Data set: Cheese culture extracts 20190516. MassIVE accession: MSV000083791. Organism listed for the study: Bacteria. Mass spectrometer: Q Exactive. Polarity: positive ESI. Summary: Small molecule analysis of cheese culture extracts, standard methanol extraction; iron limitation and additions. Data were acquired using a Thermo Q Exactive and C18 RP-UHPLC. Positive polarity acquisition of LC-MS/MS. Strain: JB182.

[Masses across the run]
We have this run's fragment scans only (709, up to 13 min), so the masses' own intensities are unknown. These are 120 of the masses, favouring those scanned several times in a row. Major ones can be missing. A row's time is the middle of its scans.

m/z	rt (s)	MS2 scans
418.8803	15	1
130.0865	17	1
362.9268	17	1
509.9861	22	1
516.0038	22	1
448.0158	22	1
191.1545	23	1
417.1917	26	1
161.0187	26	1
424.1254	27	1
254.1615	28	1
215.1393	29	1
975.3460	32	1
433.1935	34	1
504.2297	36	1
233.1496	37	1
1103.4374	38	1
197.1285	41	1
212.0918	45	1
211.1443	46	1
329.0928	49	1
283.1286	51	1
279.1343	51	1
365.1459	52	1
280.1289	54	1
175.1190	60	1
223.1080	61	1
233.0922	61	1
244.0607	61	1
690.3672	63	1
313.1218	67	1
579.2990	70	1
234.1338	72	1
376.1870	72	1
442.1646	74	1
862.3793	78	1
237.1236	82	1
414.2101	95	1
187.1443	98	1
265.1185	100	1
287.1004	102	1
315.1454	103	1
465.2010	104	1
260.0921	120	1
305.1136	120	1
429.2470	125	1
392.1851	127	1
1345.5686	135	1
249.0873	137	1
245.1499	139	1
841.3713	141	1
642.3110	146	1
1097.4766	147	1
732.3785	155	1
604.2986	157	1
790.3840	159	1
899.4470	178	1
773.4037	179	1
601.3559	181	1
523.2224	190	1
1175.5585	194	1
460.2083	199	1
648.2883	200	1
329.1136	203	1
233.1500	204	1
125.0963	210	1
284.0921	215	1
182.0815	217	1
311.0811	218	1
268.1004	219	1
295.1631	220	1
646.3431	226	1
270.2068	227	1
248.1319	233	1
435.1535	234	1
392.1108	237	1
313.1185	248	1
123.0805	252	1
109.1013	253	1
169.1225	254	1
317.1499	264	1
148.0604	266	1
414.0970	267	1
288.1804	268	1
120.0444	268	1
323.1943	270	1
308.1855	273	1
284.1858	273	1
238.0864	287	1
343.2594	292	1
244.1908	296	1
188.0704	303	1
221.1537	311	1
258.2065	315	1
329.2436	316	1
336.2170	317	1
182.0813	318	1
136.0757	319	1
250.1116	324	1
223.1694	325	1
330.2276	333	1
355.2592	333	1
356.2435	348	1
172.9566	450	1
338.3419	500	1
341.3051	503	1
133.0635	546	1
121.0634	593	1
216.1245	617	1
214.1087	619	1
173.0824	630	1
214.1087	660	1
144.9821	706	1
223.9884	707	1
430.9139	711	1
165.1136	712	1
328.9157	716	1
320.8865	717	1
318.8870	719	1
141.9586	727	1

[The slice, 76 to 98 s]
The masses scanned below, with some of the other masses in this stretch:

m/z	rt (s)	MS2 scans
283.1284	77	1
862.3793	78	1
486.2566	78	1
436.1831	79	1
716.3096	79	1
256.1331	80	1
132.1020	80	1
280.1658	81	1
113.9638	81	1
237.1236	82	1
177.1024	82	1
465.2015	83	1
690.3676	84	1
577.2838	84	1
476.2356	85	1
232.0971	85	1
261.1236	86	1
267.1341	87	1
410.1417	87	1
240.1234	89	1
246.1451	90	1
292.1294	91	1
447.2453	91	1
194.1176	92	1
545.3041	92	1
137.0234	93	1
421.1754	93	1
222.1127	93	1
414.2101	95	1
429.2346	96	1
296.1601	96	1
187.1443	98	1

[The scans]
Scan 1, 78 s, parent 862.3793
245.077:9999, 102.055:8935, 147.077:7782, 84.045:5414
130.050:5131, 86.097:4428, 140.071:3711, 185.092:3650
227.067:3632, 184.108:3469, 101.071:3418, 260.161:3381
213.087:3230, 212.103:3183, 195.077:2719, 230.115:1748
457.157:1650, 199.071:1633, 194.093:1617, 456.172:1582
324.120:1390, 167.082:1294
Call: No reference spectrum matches. Formula: undetermined. By mass alone: 167.082 C8H11N2O2+, 147.077 C5H11N2O3+, 140.071 C7H10NO2+, 130.050 C5H8NO3+, 102.055 C4H8NO2+, 101.071 C4H9N2O+, 86.097 C5H12N+, 84.045 C4H6NO+. Often a marker: 86.097 (leucine or isoleucine immonium), 84.045 (glutamate or glutamine fragment); isomers are possible.

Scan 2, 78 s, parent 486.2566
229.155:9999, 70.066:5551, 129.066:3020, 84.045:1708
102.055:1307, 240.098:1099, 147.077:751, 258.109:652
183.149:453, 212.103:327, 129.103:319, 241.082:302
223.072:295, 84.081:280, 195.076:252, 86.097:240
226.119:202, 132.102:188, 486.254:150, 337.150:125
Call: Composition C21H36N5O8+; not identified further. Confidence 1.00.
Peak assignments: m/z 70.066 C4H8N+; m/z 84.045 C4H6NO+; m/z 102.055 C4H8NO2+; m/z 129.066 C5H9N2O2+; m/z 147.077 C5H11N2O3+; m/z 183.149 C10H19N2O+; m/z 229.155 C11H21N2O3+; m/z 240.098 C10H14N3O4+; m/z 258.109 C10H16N3O5+; m/z 486.254 C21H36N5O8+ precursor

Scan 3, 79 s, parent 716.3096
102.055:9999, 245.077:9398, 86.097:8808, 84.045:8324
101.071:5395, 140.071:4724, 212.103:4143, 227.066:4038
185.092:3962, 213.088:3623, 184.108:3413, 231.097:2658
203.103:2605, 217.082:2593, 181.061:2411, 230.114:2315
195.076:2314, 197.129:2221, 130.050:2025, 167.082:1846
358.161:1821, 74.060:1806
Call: Ion formula probably C29H46N7O14+. This ion alone may not settle the call. Confidence 0.55.
Peak assignments: m/z 74.060 C3H8NO+; m/z 84.045 C4H6NO+; m/z 86.097 C5H12N+; m/z 101.071 C4H9N2O+; m/z 102.055 C4H8NO2+; m/z 130.050 C5H8NO3+; m/z 140.071 C7H10NO2+; m/z 167.082 C8H11N2O2+; m/z 181.061 C8H9N2O3+; m/z 184.108 C8H14N3O2+; m/z 185.092 C8H13N2O3+; m/z 195.076 C9H11N2O3+; m/z 197.129 C10H17N2O2+; m/z 212.103 C9H14N3O3+; m/z 217.082 C8H13N2O5+; m/z 227.066 C9H11N2O5+; m/z 231.097 C9H15N2O5+; m/z 245.077 C9H13N2O6+; m/z 358.161 C15H24N3O7+

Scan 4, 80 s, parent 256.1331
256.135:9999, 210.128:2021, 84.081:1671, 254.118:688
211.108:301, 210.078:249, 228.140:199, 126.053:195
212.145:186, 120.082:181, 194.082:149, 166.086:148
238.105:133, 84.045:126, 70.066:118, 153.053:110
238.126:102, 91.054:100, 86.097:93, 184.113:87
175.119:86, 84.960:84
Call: Composition C16H18NO2+; not identified further. Confidence 0.98.
Peak assignments: m/z 70.066 C4H8N+ loss of C12H10O2; m/z 84.045 C4H6NO+ loss of C12H12O; m/z 84.081 C5H10N+ loss of C11H8O2; m/z 86.097 C5H12N+ loss of C11H6O2; m/z 91.054 C7H7+ loss of C9H11NO2; m/z 120.082 C8H10N+ loss of C8H8O2; m/z 166.086 C9H12NO2+ loss of C7H6; m/z 210.128 C15H16N+ loss of CH2O2; m/z 256.135 C16H18NO2+ precursor

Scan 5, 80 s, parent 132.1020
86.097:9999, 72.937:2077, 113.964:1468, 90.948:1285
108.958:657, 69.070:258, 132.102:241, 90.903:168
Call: Tentatively Isoleucine, CCC(C)C(N)C(=O)O or a related isomer (C6H13NO2, [M+H]+). Confidence 0.53.
Peak assignments: m/z 86.097 C5H12N+ loss of CH2O2; m/z 132.102 C6H14NO2+ precursor

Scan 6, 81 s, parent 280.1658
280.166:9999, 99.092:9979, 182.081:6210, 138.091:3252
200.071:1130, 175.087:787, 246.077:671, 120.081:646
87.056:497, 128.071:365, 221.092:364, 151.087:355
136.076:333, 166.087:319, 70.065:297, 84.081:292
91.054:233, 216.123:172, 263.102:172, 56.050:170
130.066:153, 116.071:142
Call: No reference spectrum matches. Formula candidates: C14H22N3O3+ 0.68. The first would be C14H21N3O3 as [M+H]+. Assuming C14H22N3O3+: fragment formulas: 182.081 C9H12NO3+, 175.087 C10H11N2O+, 138.091 C8H12NO+, 120.081 C8H10N+, 99.092 C5H11N2+, 87.056 C3H7N2O+.

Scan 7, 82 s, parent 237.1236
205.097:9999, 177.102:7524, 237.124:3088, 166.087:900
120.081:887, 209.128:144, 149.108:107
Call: Composition C12H17N2O3+; not identified further. May be an in-source fragment. Confidence 0.99.
Peak assignments: m/z 120.081 C8H10N+ loss of C4H7NO3; m/z 166.087 C9H12NO2+ loss of C3H5NO; m/z 177.102 C10H13N2O+ loss of C2H4O2; m/z 205.097 C11H13N2O2+ loss of CH4O; m/z 237.124 C12H17N2O3+ precursor

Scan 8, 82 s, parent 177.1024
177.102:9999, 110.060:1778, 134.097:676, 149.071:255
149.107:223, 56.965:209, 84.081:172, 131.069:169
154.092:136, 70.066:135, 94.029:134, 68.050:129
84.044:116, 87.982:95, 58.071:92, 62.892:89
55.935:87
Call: C10H13N2O+; most likely C10H12N2O as [M+H]+. No structure assigned. Confidence 0.92.
Peak assignments: m/z 68.050 C4H6N+ loss of C6H7NO; m/z 70.066 C4H8N+ loss of C6H5NO; m/z 84.044 C4H6NO+ loss of C6H7N; m/z 84.081 C5H10N+ loss of C5H3NO; m/z 94.029 C5H4NO+ loss of C5H9N; m/z 110.060 C6H8NO+ loss of C4H5N; m/z 134.097 C9H12N+ loss of HNCO; m/z 149.071 C8H9N2O+ loss of C2H4; m/z 149.107 C9H13N2+ loss of CO; m/z 177.102 C10H13N2O+ precursor

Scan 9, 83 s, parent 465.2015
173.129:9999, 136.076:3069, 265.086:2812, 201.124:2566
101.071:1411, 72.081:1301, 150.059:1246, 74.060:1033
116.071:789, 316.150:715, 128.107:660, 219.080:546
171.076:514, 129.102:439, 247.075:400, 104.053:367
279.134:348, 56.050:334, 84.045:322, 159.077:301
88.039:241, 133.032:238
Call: C18H33N4O8S+; most likely C18H32N4O8S as [M+H]+. No structure assigned. Confidence 0.98. Class: Polypeptides.
Peak assignments: m/z 72.081 C4H10N+; m/z 74.060 C3H8NO+; m/z 101.071 C4H9N2O+; m/z 116.071 C5H10NO2+; m/z 128.107 C7H14NO+; m/z 129.102 C6H13N2O+; m/z 136.076 C8H10NO+; m/z 150.059 C5H12NO2S+; m/z 171.076 C7H11N2O3+; m/z 173.129 C8H17N2O2+; m/z 201.124 C9H17N2O3+; m/z 265.086 C9H17N2O5S+; m/z 316.150 C13H22N3O6+ loss of C5H11NO2S
Ranked candidates for C18H32N4O8S [M+H]+: CSCCC(NC(=O)C(CC(=O)O)NC(=O)C(NC(=O)C(N)C(C)O)C(C)C)C(=O)O (in silico), p=21%; other, p=79%

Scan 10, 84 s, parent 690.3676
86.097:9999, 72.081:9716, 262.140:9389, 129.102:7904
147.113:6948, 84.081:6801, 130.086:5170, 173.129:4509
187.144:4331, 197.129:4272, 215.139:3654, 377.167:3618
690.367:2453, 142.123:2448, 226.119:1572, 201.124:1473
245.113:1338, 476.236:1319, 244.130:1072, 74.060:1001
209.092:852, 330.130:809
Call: C29H52N7O12+; most likely C29H51N7O12 as [M+H]+. No structure assigned. Confidence 0.92.
Peak assignments: m/z 72.081 C4H10N+; m/z 74.060 C3H8NO+; m/z 84.081 C5H10N+; m/z 86.097 C5H12N+; m/z 129.102 C6H13N2O+; m/z 130.086 C6H12NO2+; m/z 142.123 C8H16NO+; m/z 147.113 C6H15N2O2+; m/z 173.129 C8H17N2O2+; m/z 187.144 C9H19N2O2+; m/z 197.129 C10H17N2O2+; m/z 201.124 C9H17N2O3+; m/z 209.092 C10H13N2O3+; m/z 215.139 C10H19N2O3+; m/z 226.119 C10H16N3O3+; m/z 244.130 C10H18N3O4+; m/z 245.113 C10H17N2O5+; m/z 262.140 C10H20N3O5+; m/z 476.236 C19H34N5O9+; m/z 690.367 C29H52N7O12+ precursor

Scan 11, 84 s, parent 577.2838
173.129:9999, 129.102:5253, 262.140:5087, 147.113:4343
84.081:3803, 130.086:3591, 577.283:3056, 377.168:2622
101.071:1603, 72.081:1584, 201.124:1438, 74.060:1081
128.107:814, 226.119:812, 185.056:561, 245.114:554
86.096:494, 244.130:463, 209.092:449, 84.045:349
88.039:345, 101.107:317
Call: C23H41N6O11+; most likely C23H40N6O11 as [M+H]+. No structure assigned. Confidence 0.99. Class: Carboxylic acids and derivatives.
Peak assignments: m/z 72.081 C4H10N+; m/z 74.060 C3H8NO+; m/z 84.081 C5H10N+; m/z 86.096 C5H12N+; m/z 101.071 C4H9N2O+; m/z 128.107 C7H14NO+; m/z 129.102 C6H13N2O+; m/z 130.086 C6H12NO2+; m/z 147.113 C6H15N2O2+; m/z 173.129 C8H17N2O2+; m/z 185.056 C7H9N2O4+; m/z 201.124 C9H17N2O3+; m/z 209.092 C10H13N2O3+; m/z 226.119 C10H16N3O3+; m/z 244.130 C10H18N3O4+; m/z 262.140 C10H20N3O5+; m/z 377.168 C14H25N4O8+; m/z 577.283 C23H41N6O11+ precursor
Ranked candidates for C23H40N6O11 [M+H]+: CC(C)C(NC(=O)C(N)C(C)O)C(=O)NC(CC(=O)O)C(=O)NC(CC(=O)O)C(=O)NC(CCCCN)C(=O)O (in silico), p=13%; other, p=87%

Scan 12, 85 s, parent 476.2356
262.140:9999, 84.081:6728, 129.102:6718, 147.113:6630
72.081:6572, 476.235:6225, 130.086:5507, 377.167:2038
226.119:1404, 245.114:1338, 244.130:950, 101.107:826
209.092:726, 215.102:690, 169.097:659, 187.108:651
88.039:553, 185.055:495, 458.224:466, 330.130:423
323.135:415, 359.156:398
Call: C19H34N5O9+; most likely C19H33N5O9 as [M+H]+. No structure assigned. Confidence 1.00. Class: Polypeptides.
Peak assignments: m/z 72.081 C4H10N+; m/z 84.081 C5H10N+; m/z 88.039 C3H6NO2+; m/z 101.107 C5H13N2+; m/z 129.102 C6H13N2O+; m/z 130.086 C6H12NO2+; m/z 147.113 C6H15N2O2+; m/z 169.097 C8H13N2O2+; m/z 185.055 C7H9N2O4+; m/z 187.108 C8H15N2O3+; m/z 209.092 C10H13N2O3+; m/z 215.102 C9H15N2O4+; m/z 226.119 C10H16N3O3+; m/z 244.130 C10H18N3O4+; m/z 245.114 C10H17N2O5+; m/z 262.140 C10H20N3O5+; m/z 323.135 C13H23O9+ loss of C6H11N5; m/z 330.130 C13H20N3O7+ loss of C6H14N2O2; m/z 377.167 C14H25N4O8+ loss of C5H9NO; m/z 458.224 C19H32N5O8+ loss of H2O; m/z 476.235 C19H34N5O9+ precursor
Ranked candidates for C19H33N5O9 [M+H]+: CC(C)C(N)C(=O)NC(CC(=O)O)C(=O)NC(CC(=O)O)C(=O)NC(CCCCN)C(=O)O (in silico), p=19%; other, p=81%

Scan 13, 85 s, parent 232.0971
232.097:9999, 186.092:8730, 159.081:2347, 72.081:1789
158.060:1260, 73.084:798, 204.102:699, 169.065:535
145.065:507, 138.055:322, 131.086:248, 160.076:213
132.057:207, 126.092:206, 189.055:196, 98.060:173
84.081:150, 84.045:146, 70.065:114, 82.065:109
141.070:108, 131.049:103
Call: Composition C13H14NO3+; not identified further. Confidence 0.99.
Peak assignments: m/z 145.065 C10H9O+ loss of C3H5NO2; m/z 158.060 C10H8NO+ loss of C3H6O2; m/z 159.081 C11H11O+ loss of C2H3NO2; m/z 169.065 C12H9O+ loss of CH5NO2; m/z 186.092 C12H12NO+ loss of CH2O2; m/z 204.102 C12H14NO2+ loss of CO; m/z 232.097 C13H14NO3+ precursor

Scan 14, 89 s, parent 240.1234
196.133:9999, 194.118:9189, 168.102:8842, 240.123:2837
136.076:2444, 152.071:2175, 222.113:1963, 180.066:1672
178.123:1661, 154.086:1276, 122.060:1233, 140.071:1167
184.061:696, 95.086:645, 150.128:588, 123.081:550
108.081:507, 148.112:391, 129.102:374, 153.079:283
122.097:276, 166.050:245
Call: Composition C12H18NO4+; not identified further. Confidence 0.99.
Peak assignments: m/z 95.086 C7H11+ loss of C5H7NO4; m/z 108.081 C7H10N+ loss of C5H8O4; m/z 122.060 C7H8NO+ loss of C5H10O3; m/z 123.081 C8H11O+ loss of C4H7NO3; m/z 136.076 C8H10NO+ loss of C4H8O3; m/z 140.071 C7H10NO2+ loss of C5H8O2; m/z 150.128 C10H16N+ loss of C2H2O4; m/z 152.071 C8H10NO2+ loss of C4H8O2; m/z 154.086 C8H12NO2+ loss of C4H6O2; m/z 168.102 C9H14NO2+ loss of C3H4O2; m/z 178.123 C11H16NO+ loss of CH2O3; m/z 180.066 C9H10NO3+ loss of C3H8O; m/z 184.061 C8H10NO4+ loss of C4H8; m/z 194.118 C11H16NO2+ loss of CH2O2; m/z 196.133 C11H18NO2+ loss of CO2; m/z 222.113 C12H16NO3+ loss of H2O; m/z 240.123 C12H18NO4+ precursor

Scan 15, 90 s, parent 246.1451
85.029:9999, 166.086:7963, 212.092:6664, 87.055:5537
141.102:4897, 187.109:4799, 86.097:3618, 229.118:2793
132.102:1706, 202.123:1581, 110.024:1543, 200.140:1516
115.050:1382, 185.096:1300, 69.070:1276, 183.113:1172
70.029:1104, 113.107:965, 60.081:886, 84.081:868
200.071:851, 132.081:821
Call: C10H20N3O4+; most likely C10H19N3O4 as [M+H]+. No structure assigned. Confidence 0.95. Class: Carboxylic acids and derivatives.
Peak assignments: m/z 60.081 C3H10N+ loss of C7H10N2O4; m/z 69.070 C5H9+ loss of C5H11N3O4; m/z 70.029 C3H4NO+ loss of C7H16N2O3; m/z 84.081 C5H10N+ loss of C5H10N2O4; m/z 85.029 C4H5O2+ loss of C6H15N3O2; m/z 86.097 C5H12N+ loss of C5H8N2O4; m/z 87.055 C3H7N2O+ loss of C7H13NO3; m/z 110.024 C5H4NO2+; m/z 113.107 C6H13N2+ loss of C4H7NO4; m/z 115.050 C4H7N2O2+ loss of C6H13NO2; m/z 132.081 C9H10N+; m/z 132.102 C6H14NO2+ loss of C4H6N2O2; m/z 141.102 C7H13N2O+ loss of C3H7NO3; m/z 166.086 C9H12NO2+; m/z 183.113 C9H15N2O2+ loss of CH5NO2; m/z 200.140 C9H18N3O2+ loss of CH2O2; m/z 229.118 C10H17N2O4+ loss of NH3
Ranked candidates for C10H19N3O4 [M+H]+: Asparaginyl-Isoleucine, CCC(C)C(NC(=O)C(N)CC(N)=O)C(=O)O, p=18%; Asn-Leu, CC(C)CC(NC(=O)C(N)CC(N)=O)C(=O)O, p=4%; other, p=78%

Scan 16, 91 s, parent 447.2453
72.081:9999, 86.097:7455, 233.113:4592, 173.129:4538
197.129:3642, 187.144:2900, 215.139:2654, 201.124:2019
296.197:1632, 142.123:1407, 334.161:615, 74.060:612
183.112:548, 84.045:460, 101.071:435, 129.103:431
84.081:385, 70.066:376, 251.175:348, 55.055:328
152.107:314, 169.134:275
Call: C19H35N4O8+; most likely C19H34N4O8 as [M+H]+. No structure assigned. Confidence 0.96. Class: Polypeptides.
Peak assignments: m/z 72.081 C4H10N+; m/z 74.060 C3H8NO+; m/z 84.045 C4H6NO+; m/z 86.097 C5H12N+; m/z 101.071 C4H9N2O+; m/z 129.103 C6H13N2O+; m/z 142.123 C8H16NO+; m/z 173.129 C8H17N2O2+; m/z 183.112 C9H15N2O2+; m/z 187.144 C9H19N2O2+; m/z 197.129 C10H17N2O2+; m/z 201.124 C9H17N2O3+; m/z 215.139 C10H19N2O3+; m/z 233.113 C9H17N2O5+; m/z 296.197 C15H26N3O3+ loss of C4H9NO5; m/z 334.161 C13H24N3O7+ loss of C6H11NO
Ranked candidates for C19H34N4O8 [M+H]+: CCC(C)C(N)C(=O)NC(C(=O)NC(C(=O)NC(CC(=O)O)C(=O)O)C(C)C)C(C)O (in silico), p=14%; other, p=86%

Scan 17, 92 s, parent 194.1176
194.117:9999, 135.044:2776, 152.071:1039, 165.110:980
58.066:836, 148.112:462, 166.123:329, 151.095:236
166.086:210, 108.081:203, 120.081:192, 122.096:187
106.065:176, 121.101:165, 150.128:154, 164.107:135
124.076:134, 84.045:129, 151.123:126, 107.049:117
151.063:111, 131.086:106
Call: Composition C11H16NO2+; not identified further. Confidence 0.99.
Peak assignments: m/z 58.066 C3H8N+ loss of C8H8O2; m/z 84.045 C4H6NO+ loss of C7H10O; m/z 106.065 C7H8N+ loss of C4H8O2; m/z 107.049 C7H7O+ loss of C4H9NO; m/z 108.081 C7H10N+ loss of C4H6O2; m/z 120.081 C8H10N+ loss of C3H6O2; m/z 121.101 C9H13+ loss of C2H3NO2; m/z 122.096 C8H12N+ loss of C3H4O2; m/z 124.076 C7H10NO+ loss of C4H6O; m/z 135.044 C8H7O2+ loss of C3H9N; m/z 148.112 C10H14N+ loss of CH2O2; m/z 150.128 C10H16N+ loss of CO2; m/z 152.071 C8H10NO2+ loss of C3H6; m/z 164.107 C10H14NO+ loss of CH2O; m/z 166.086 C9H12NO2+ loss of C2H4; m/z 166.123 C10H16NO+ loss of CO; m/z 194.117 C11H16NO2+ precursor

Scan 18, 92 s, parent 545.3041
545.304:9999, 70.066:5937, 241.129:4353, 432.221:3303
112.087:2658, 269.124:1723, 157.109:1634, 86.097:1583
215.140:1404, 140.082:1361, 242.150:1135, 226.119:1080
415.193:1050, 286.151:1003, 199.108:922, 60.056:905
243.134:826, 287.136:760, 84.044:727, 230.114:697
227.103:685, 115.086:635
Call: C22H41N8O8+; most likely C22H40N8O8 as [M+H]+. No structure assigned. Confidence 0.97. Class: Polypeptides.
Peak assignments: m/z 70.066 C4H8N+; m/z 84.044 C4H6NO+; m/z 86.097 C5H12N+; m/z 112.087 C5H10N3+; m/z 115.086 C5H11N2O+; m/z 140.082 C6H10N3O+; m/z 157.109 C6H13N4O+; m/z 199.108 C9H15N2O3+; m/z 215.140 C10H19N2O3+; m/z 226.119 C10H16N3O3+; m/z 230.114 C9H16N3O4+; m/z 242.150 C11H20N3O3+; m/z 269.124 C11H17N4O4+; m/z 286.151 C11H20N5O4+; m/z 287.136 C12H15N8O+; m/z 415.193 C16H27N6O7+ loss of C6H14N2O; m/z 432.221 C16H30N7O7+ loss of C6H11NO; m/z 545.304 C22H41N8O8+ precursor

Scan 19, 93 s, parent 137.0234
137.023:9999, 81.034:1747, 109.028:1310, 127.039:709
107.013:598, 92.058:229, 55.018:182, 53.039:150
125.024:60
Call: Composition C7H5O3+; not identified further. Confidence 1.00.
Peak assignments: m/z 53.039 C4H5+ loss of C3O3; m/z 55.018 C3H3O+ loss of C4H2O2; m/z 81.034 C5H5O+ loss of C2O2; m/z 109.028 C6H5O2+ loss of CO; m/z 137.023 C7H5O3+ precursor

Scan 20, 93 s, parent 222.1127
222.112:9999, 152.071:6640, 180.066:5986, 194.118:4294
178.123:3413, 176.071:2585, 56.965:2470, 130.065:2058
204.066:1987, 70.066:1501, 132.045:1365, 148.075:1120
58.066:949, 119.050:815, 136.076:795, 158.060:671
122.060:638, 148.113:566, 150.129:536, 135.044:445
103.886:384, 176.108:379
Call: Composition C12H16NO3+; not identified further. Confidence 0.97.
Peak assignments: m/z 58.066 C3H8N+ loss of C9H8O3; m/z 70.066 C4H8N+ loss of C8H8O3; m/z 119.050 C8H7O+ loss of C4H9NO2; m/z 122.060 C7H8NO+ loss of C5H8O2; m/z 130.065 C9H8N+ loss of C3H8O3; m/z 132.045 C8H6NO+ loss of C4H10O2; m/z 135.044 C8H7O2+ loss of C4H9NO; m/z 136.076 C8H10NO+ loss of C4H6O2; m/z 148.075 C9H10NO+ loss of C3H6O2; m/z 148.113 C10H14N+ loss of C2H2O3; m/z 150.129 C10H16N+ loss of C2O3; m/z 152.071 C8H10NO2+ loss of C4H6O; m/z 158.060 C10H8NO+; m/z 176.071 C10H10NO2+ loss of C2H6O; m/z 176.108 C11H14NO+ loss of CH2O2; m/z 178.123 C11H16NO+ loss of CO2; m/z 180.066 C9H10NO3+ loss of C3H6; m/z 194.118 C11H16NO2+ loss of CO; m/z 222.112 C12H16NO3+ precursor

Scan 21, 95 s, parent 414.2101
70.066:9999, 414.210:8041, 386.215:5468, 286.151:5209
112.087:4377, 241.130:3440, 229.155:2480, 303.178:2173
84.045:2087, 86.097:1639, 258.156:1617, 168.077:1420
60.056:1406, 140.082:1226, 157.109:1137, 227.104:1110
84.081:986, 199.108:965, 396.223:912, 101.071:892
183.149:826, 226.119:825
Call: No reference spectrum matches. Formula candidates: C16H28N7O6+ 0.22. Neutral losses: CO to 386.215. By mass alone: 168.077 C7H10N3O2+, 157.109 C6H13N4O+, 140.082 C6H10N3O+, 112.087 C5H10N3+, 101.071 C4H9N2O+, 86.097 C5H12N+, 84.081 C5H10N+, 84.045 C4H6NO+, 70.066 C4H8N+. Often a marker: 86.097 (leucine or isoleucine immonium), 84.045 (glutamate or glutamine fragment), 70.066 (proline immonium); isomers are possible.

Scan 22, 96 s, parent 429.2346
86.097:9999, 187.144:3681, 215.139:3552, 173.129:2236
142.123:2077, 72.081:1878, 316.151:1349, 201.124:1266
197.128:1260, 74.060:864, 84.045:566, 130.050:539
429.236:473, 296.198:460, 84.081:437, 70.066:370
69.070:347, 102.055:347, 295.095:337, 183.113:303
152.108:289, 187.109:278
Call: Ion formula probably C19H33N4O7+. Confidence 0.88.
Peak assignments: m/z 72.081 C4H10N+; m/z 74.060 C3H8NO+; m/z 84.045 C4H6NO+; m/z 84.081 C5H10N+; m/z 86.097 C5H12N+; m/z 130.050 C5H8NO3+; m/z 142.123 C8H16NO+; m/z 173.129 C8H17N2O2+; m/z 187.144 C9H19N2O2+; m/z 197.128 C10H17N2O2+; m/z 201.124 C9H17N2O3+; m/z 215.139 C10H19N2O3+; m/z 296.198 C15H26N3O3+ loss of C4H7NO4; m/z 316.151 C13H22N3O6+ loss of C6H11NO; m/z 429.236 C19H33N4O7+ precursor

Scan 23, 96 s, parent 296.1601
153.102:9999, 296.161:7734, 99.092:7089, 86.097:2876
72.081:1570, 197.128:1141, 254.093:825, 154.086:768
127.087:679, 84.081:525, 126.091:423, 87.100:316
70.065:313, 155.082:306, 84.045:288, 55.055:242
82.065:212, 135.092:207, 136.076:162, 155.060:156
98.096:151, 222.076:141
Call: Ion formula probably C14H22N3O4+. Confidence 0.59.
Peak assignments: m/z 72.081 C4H10N+; m/z 84.081 C5H10N+; m/z 86.097 C5H12N+; m/z 99.092 C5H11N2+ loss of C9H11NO4; m/z 126.091 C7H12NO+ loss of C7H10N2O3; m/z 127.087 C6H11N2O+ loss of C8H11NO3; m/z 153.102 C8H13N2O+ loss of C6H9NO3; m/z 154.086 C8H12NO2+ loss of C6H10N2O2; m/z 197.128 C10H17N2O2+ loss of C4H5NO2; m/z 296.161 C14H22N3O4+ precursor

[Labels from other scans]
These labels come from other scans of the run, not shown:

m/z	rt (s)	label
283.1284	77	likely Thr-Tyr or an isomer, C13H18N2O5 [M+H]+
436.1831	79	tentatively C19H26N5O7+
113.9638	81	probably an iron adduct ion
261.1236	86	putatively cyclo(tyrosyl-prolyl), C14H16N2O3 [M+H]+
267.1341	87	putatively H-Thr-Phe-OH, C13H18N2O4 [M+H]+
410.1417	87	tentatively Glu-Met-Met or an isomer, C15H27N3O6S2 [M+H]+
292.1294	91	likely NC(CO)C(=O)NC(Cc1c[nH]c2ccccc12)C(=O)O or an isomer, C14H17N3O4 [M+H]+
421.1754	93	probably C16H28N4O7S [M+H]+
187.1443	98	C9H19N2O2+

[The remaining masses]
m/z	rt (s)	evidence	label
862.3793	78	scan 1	unknown
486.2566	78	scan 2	C21H36N5O8+
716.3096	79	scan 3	tentatively C29H46N7O14+
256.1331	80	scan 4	C16H18NO2+
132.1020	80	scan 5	tentatively Isoleucine or an isomer, C6H13NO2 [M+H]+
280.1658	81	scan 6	unknown
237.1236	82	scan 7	C12H17N2O3+
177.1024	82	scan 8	probably C10H12N2O [M+H]+
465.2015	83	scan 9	probably C18H32N4O8S [M+H]+
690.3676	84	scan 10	probably C29H51N7O12 [M+H]+
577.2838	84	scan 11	probably C23H40N6O11 [M+H]+
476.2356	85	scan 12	probably C19H33N5O9 [M+H]+
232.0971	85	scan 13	C13H14NO3+
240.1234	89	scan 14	C12H18NO4+
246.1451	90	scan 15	probably C10H19N3O4 [M+H]+
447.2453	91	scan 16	probably C19H34N4O8 [M+H]+
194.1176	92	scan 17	C11H16NO2+
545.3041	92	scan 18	probably C22H40N8O8 [M+H]+
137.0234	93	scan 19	C7H5O3+
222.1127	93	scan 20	C12H16NO3+
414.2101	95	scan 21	unknown
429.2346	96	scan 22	tentatively C19H33N4O7+
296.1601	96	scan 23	tentatively C14H22N3O4+